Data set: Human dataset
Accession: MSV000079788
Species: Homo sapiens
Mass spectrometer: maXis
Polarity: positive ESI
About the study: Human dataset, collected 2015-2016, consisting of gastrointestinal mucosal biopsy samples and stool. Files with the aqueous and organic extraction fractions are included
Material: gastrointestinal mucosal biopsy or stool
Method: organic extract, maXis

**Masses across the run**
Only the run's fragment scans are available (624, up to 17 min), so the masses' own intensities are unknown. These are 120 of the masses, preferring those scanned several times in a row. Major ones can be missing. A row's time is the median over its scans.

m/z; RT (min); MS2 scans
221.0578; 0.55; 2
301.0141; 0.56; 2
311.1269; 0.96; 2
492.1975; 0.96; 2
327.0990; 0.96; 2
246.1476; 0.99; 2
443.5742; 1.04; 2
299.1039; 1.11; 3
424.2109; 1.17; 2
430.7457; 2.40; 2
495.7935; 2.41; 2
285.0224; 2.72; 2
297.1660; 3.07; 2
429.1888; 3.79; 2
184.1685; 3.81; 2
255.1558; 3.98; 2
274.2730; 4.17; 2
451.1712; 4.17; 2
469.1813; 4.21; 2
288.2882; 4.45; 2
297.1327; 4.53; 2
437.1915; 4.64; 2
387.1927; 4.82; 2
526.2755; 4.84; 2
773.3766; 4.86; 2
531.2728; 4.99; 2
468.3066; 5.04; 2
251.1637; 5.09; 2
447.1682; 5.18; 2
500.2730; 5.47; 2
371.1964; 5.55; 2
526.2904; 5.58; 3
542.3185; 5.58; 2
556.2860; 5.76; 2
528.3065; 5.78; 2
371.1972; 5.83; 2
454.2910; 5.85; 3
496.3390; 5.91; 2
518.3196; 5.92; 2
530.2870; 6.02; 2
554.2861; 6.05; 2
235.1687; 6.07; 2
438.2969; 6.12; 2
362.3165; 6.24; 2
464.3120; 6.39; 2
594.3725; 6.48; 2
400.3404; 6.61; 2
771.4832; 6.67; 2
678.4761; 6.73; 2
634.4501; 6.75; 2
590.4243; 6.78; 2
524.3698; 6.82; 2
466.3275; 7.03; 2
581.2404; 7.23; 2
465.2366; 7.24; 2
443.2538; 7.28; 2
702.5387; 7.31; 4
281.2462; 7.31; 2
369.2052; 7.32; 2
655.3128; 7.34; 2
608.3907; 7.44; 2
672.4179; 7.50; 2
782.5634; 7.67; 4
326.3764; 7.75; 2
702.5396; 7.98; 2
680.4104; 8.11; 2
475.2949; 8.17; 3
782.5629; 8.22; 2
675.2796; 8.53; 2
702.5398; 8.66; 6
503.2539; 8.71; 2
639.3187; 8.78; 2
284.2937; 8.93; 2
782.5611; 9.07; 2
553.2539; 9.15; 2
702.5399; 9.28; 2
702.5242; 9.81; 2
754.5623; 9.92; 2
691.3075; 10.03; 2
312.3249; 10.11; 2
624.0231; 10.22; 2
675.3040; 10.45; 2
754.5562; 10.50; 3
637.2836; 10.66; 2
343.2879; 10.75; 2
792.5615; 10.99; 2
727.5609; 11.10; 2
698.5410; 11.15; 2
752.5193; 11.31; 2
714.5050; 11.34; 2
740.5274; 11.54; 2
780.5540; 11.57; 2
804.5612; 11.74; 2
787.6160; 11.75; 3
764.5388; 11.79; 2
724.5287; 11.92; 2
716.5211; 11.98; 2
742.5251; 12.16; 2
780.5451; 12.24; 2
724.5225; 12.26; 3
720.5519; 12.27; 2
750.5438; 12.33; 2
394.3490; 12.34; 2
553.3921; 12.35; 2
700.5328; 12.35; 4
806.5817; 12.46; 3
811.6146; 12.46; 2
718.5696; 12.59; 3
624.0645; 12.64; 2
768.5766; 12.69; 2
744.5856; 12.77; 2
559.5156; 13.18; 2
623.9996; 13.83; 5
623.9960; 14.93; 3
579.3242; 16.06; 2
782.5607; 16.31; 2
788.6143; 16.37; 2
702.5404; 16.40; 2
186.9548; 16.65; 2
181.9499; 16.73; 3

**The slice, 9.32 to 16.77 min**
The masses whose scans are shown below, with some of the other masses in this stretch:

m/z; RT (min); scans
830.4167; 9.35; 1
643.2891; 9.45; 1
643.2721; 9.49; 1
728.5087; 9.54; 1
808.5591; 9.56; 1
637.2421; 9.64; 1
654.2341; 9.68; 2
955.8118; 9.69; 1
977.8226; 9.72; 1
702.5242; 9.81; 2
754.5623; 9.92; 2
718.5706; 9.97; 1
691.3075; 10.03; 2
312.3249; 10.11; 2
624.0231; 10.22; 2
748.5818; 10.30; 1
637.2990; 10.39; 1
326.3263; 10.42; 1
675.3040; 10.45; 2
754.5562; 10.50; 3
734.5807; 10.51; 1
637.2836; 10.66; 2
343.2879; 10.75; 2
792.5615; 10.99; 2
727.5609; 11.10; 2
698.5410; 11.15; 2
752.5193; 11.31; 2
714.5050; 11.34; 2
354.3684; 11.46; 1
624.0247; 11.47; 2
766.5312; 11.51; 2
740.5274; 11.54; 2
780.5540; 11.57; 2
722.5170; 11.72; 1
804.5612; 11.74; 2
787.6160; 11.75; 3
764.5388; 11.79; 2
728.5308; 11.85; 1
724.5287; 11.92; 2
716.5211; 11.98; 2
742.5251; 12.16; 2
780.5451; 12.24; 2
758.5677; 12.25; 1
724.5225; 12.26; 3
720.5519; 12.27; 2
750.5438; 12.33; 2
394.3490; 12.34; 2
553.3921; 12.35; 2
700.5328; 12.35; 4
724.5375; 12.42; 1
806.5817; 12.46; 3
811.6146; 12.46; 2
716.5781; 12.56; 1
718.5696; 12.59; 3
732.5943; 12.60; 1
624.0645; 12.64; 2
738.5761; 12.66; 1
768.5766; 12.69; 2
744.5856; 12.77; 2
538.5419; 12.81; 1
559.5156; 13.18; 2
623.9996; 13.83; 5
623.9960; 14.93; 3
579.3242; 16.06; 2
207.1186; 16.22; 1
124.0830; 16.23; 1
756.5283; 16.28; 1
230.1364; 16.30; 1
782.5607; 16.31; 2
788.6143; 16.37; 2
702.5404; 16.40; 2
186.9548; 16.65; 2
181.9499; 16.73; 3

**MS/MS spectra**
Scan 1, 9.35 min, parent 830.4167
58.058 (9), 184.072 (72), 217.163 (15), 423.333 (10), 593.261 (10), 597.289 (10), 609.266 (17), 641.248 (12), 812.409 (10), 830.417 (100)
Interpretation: Precursor loses H2O to 812.409. Formula: undetermined. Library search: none.

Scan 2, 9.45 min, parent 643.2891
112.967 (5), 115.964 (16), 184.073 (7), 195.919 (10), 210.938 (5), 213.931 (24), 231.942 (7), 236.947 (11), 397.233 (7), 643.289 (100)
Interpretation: Formula: undetermined. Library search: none.

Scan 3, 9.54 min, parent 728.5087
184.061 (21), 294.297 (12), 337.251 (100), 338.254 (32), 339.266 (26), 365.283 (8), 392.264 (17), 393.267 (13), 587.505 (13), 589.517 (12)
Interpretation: Formula candidates: C43H70NO8+ 0.20. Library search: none.

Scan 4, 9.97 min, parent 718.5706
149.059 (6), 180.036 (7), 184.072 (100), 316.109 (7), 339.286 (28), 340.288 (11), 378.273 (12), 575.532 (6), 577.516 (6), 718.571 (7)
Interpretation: Level 3: PC O-32:1 | C40H80NO7P | [M+H]+.
Peak formulas, by exact mass:
- 149.059 C9H9O2+
- 339.286 C21H39O3+
- 378.273 C19H41NO4P+
- 577.516 C37H69O4+
- 718.571 C40H81NO7P+ (precursor)

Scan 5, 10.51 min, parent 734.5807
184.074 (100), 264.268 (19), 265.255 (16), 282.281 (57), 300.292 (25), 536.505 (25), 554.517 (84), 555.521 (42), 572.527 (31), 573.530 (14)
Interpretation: Precursor loses C6H10O5 to 572.527, C6H12O6 to 554.517. Formula: undetermined. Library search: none.

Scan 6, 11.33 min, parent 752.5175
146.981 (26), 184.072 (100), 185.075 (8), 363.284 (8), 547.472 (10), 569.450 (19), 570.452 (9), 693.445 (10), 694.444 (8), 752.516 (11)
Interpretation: Tentative composition C42H75NO8P+.
Peak formulas, by exact mass:
- 547.472 C35H63O4+
- 693.445 C39H66O8P+ (C3H9N lost)
- 694.444 C38H65NO8P+ (C4H10 lost)
- 752.516 C42H75NO8P+ (precursor)

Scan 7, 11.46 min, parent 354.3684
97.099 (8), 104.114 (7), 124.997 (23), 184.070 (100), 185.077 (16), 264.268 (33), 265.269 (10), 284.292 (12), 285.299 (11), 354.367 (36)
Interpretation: Formula: undetermined. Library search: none.

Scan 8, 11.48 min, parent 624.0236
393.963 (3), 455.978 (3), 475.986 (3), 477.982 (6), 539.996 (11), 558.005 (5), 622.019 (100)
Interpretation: Reads as inorganic or metal-containing ion. A better scan would help confirm this.

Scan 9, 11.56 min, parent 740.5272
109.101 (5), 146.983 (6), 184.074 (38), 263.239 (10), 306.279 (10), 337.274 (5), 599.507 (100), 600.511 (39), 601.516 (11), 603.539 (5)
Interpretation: Tentative composition C41H75NO8P+. A better scan would help confirm this.

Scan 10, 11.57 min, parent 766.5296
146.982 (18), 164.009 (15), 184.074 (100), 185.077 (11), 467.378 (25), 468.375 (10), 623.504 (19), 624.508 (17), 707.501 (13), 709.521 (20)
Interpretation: Tentative composition C43H75NO8P+. The selected precursor is its M+2 isotope peak.

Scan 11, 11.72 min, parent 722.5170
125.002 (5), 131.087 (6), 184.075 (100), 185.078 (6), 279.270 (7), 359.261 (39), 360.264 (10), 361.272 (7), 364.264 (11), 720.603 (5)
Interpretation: Ion formula C41H73NO7P+; adduct and structure open. Class: Glycerophospholipids. A better scan would help confirm this.
Peak formulas, by exact mass:
- 361.272 C23H37O3+
- 364.264 C25H34NO+

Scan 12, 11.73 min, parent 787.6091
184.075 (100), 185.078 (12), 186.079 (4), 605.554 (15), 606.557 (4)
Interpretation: Tentative composition C44H85NO8P+. Class: Glycerophospholipids. The selected precursor is its M+1 isotope peak.

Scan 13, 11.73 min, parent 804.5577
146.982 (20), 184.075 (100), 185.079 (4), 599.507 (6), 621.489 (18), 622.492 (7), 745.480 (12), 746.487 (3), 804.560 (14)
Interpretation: Probably PC 38:7, C46H78NO8P, as [M+H]+. A better scan would help confirm this.
Peak formulas, by exact mass:
- 621.489 C41H65O4+ (C5H14NO4P lost)
- 745.480 C43H70O8P+ (C3H9N lost)
- 804.560 C46H79NO8P+ (precursor)

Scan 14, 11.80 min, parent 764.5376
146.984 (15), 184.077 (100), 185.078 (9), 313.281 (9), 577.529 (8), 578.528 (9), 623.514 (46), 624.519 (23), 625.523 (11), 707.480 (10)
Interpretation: Tentative composition C40H79NO10P+. A better scan would help confirm this.
Peak formulas, by exact mass:
- 146.984 C4H4O4P+
- 577.529 C34H74O4P+ (C6H5NO6 lost)
- 578.528 C33H73NO4P+ (C7H6O6 lost)
- 623.514 C38H72O4P+ (C2H7NO6 lost)
- 707.480 C37H72O10P+ (C3H7N lost)

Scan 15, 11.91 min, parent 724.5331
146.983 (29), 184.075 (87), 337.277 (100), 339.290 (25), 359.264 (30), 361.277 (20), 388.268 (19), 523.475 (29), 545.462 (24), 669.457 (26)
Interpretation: Formula: undetermined. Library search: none.

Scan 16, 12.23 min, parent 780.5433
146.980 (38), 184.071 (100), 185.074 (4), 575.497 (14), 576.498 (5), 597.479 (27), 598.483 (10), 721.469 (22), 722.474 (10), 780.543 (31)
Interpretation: Tentative composition C42H80NNaO8P+.

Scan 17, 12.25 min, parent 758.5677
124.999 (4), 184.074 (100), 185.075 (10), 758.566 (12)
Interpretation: Tentatively the lipid PC 34:2 (C42H80NO8P, [M+H]+).

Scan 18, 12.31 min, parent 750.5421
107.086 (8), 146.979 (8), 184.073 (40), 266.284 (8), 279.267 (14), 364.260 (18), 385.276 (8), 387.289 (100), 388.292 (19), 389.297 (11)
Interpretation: Tentative composition C43H77NO7P+. A better scan would help confirm this.
Peak formulas, by exact mass:
- 107.086 C8H11+
- 266.284 C18H36N+
- 279.267 C19H35O+
- 387.289 C25H39O3+

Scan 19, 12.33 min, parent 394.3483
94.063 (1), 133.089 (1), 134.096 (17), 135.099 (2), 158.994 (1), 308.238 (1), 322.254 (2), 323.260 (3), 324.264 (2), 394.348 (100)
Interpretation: Likely formula C28H43N ([M+H]+, ion C28H44N+). Class: Benzene and substituted derivatives.
Peak formulas, by exact mass:
- 134.096 C9H12N+
- 308.238 C22H30N+ (C6H14 lost)
- 322.254 C23H32N+ (C5H12 lost)
- 394.348 C28H44N+ (precursor)

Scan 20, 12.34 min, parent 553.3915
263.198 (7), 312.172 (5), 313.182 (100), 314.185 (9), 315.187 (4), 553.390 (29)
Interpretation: Tentative composition C30H58NaO5S+.
Ranked candidates for C30H58O5S [M+Na]+:
- Didodecyl 3,3'-sulphinylbispropionate, CCCCCCCCCCCCOC(=O)CC[S+]([O-])CCC(=O)OCCCCCCCCCCCC (26%)
- other (74%)

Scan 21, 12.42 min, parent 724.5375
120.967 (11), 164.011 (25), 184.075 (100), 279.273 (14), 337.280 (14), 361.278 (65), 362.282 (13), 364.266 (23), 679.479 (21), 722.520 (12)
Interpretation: Precursor loses C2H7N to 679.479. Formula: undetermined. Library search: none.

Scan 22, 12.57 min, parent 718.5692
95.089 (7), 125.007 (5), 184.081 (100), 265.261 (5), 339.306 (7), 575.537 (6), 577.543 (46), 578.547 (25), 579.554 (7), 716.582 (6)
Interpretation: Tentative composition C40H81NO7P+. A better scan would help confirm this.

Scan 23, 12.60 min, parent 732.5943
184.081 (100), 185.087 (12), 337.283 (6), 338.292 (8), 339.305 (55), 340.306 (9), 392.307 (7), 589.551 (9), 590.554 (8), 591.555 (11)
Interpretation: Tentative composition C41H83NO7P+. A better scan would help confirm this.

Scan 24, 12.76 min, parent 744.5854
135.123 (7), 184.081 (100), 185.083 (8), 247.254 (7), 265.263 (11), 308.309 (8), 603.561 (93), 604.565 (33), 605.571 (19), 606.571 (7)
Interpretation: Tentative composition C42H83NO7P+. A better scan would help confirm this.

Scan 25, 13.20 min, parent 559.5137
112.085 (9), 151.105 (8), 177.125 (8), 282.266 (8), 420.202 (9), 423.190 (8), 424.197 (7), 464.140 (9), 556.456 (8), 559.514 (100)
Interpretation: Ion formula C34H68N2NaO2+; adduct and structure open. Another ion of the same compound would help confirm this.

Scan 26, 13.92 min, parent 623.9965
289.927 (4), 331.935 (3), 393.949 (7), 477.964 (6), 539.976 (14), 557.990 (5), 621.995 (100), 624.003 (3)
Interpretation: Reads as inorganic or metal-containing ion.

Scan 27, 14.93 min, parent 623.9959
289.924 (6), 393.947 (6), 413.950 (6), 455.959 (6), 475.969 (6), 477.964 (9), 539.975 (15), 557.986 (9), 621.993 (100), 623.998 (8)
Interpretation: Reads as inorganic or metal-containing ion.

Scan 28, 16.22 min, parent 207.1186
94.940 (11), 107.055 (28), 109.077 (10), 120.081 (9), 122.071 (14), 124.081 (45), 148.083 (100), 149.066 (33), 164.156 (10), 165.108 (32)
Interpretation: Precursor loses C2H2O to 165.108. Formula: undetermined. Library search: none.

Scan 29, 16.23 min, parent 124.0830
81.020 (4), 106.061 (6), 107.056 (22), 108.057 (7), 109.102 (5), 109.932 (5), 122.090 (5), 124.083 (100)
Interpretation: Precursor loses NH3 to 107.056. Formula: undetermined. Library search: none.

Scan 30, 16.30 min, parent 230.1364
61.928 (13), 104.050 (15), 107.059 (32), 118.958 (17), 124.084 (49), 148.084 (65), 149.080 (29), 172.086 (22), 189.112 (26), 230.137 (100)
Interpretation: Formula: undetermined. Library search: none.

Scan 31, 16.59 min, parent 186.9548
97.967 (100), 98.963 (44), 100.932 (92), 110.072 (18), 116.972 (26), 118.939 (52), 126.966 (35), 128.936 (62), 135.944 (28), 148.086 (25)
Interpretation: Reads as inorganic or metal-containing ion. A better scan would help confirm this.

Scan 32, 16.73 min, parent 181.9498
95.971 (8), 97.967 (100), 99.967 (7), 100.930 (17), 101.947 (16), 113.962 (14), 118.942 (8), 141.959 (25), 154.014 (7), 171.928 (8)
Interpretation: Reads as inorganic or metal-containing ion. A better scan would help confirm this.

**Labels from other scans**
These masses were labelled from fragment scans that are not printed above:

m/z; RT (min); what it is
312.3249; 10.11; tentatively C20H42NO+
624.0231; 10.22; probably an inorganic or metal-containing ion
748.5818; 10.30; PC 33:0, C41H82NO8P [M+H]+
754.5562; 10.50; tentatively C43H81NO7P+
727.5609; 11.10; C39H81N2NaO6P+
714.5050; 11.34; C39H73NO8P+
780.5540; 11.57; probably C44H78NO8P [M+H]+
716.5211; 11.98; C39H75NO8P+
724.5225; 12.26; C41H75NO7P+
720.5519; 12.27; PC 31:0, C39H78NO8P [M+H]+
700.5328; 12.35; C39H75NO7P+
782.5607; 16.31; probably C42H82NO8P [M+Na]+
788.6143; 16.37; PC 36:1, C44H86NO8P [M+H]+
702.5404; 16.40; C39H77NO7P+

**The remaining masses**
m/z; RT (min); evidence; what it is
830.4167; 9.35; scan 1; unknown
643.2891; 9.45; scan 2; unknown
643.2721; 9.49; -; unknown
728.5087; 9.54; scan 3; unknown
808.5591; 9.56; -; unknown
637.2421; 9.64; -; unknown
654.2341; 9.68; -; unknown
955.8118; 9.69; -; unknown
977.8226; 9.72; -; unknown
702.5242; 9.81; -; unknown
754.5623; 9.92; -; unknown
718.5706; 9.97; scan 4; PC O-32:1, C40H80NO7P [M+H]+
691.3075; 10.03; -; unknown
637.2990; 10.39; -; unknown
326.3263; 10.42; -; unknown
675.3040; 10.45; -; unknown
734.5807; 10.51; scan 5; unknown
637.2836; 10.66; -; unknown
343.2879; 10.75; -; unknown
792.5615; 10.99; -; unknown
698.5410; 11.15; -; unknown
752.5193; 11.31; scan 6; tentatively C42H75NO8P+
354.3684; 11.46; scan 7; unknown
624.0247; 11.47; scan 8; probably an inorganic or metal-containing ion
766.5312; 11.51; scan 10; perhaps an isotope peak of C43H75NO8P+
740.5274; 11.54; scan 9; tentatively C41H75NO8P+
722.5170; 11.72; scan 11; probably C41H73NO7P+
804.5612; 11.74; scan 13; likely PC 38:7, C46H78NO8P [M+H]+
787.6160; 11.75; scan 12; perhaps an isotope peak of C44H85NO8P+
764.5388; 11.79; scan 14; tentatively C40H79NO10P+
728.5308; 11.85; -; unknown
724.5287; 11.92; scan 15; unknown
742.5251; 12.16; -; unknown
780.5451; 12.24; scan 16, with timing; probably [M+Na]+ of the molecule that gives 758.5677 (tentatively PC 34:2)
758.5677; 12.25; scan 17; tentatively PC 34:2, C42H80NO8P [M+H]+
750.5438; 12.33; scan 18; tentatively C43H77NO7P+
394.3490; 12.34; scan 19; probably C28H43N [M+H]+
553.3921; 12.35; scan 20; tentatively C30H58NaO5S+
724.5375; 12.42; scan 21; unknown
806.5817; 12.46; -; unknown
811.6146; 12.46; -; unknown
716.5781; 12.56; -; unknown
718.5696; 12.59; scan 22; tentatively C40H81NO7P+
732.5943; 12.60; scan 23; tentatively C41H83NO7P+
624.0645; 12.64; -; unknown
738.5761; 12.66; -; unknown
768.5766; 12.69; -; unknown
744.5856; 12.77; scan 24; tentatively C42H83NO7P+
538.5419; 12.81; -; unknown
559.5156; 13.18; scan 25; probably C34H68N2NaO2+
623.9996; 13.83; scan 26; probably an inorganic or metal-containing ion
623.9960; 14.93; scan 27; probably an inorganic or metal-containing ion
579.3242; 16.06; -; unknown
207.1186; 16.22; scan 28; unknown
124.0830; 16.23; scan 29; unknown
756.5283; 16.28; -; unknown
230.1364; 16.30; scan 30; unknown
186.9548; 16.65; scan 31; probably an inorganic or metal-containing ion
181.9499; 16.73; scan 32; probably an inorganic or metal-containing ion

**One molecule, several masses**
- At 12.25 min, 2 masses probably come from one molecule, tentatively PC 34:2 (C42H80NO8P): 758.5677 [M+H]+ and 780.5451 [M+Na]+.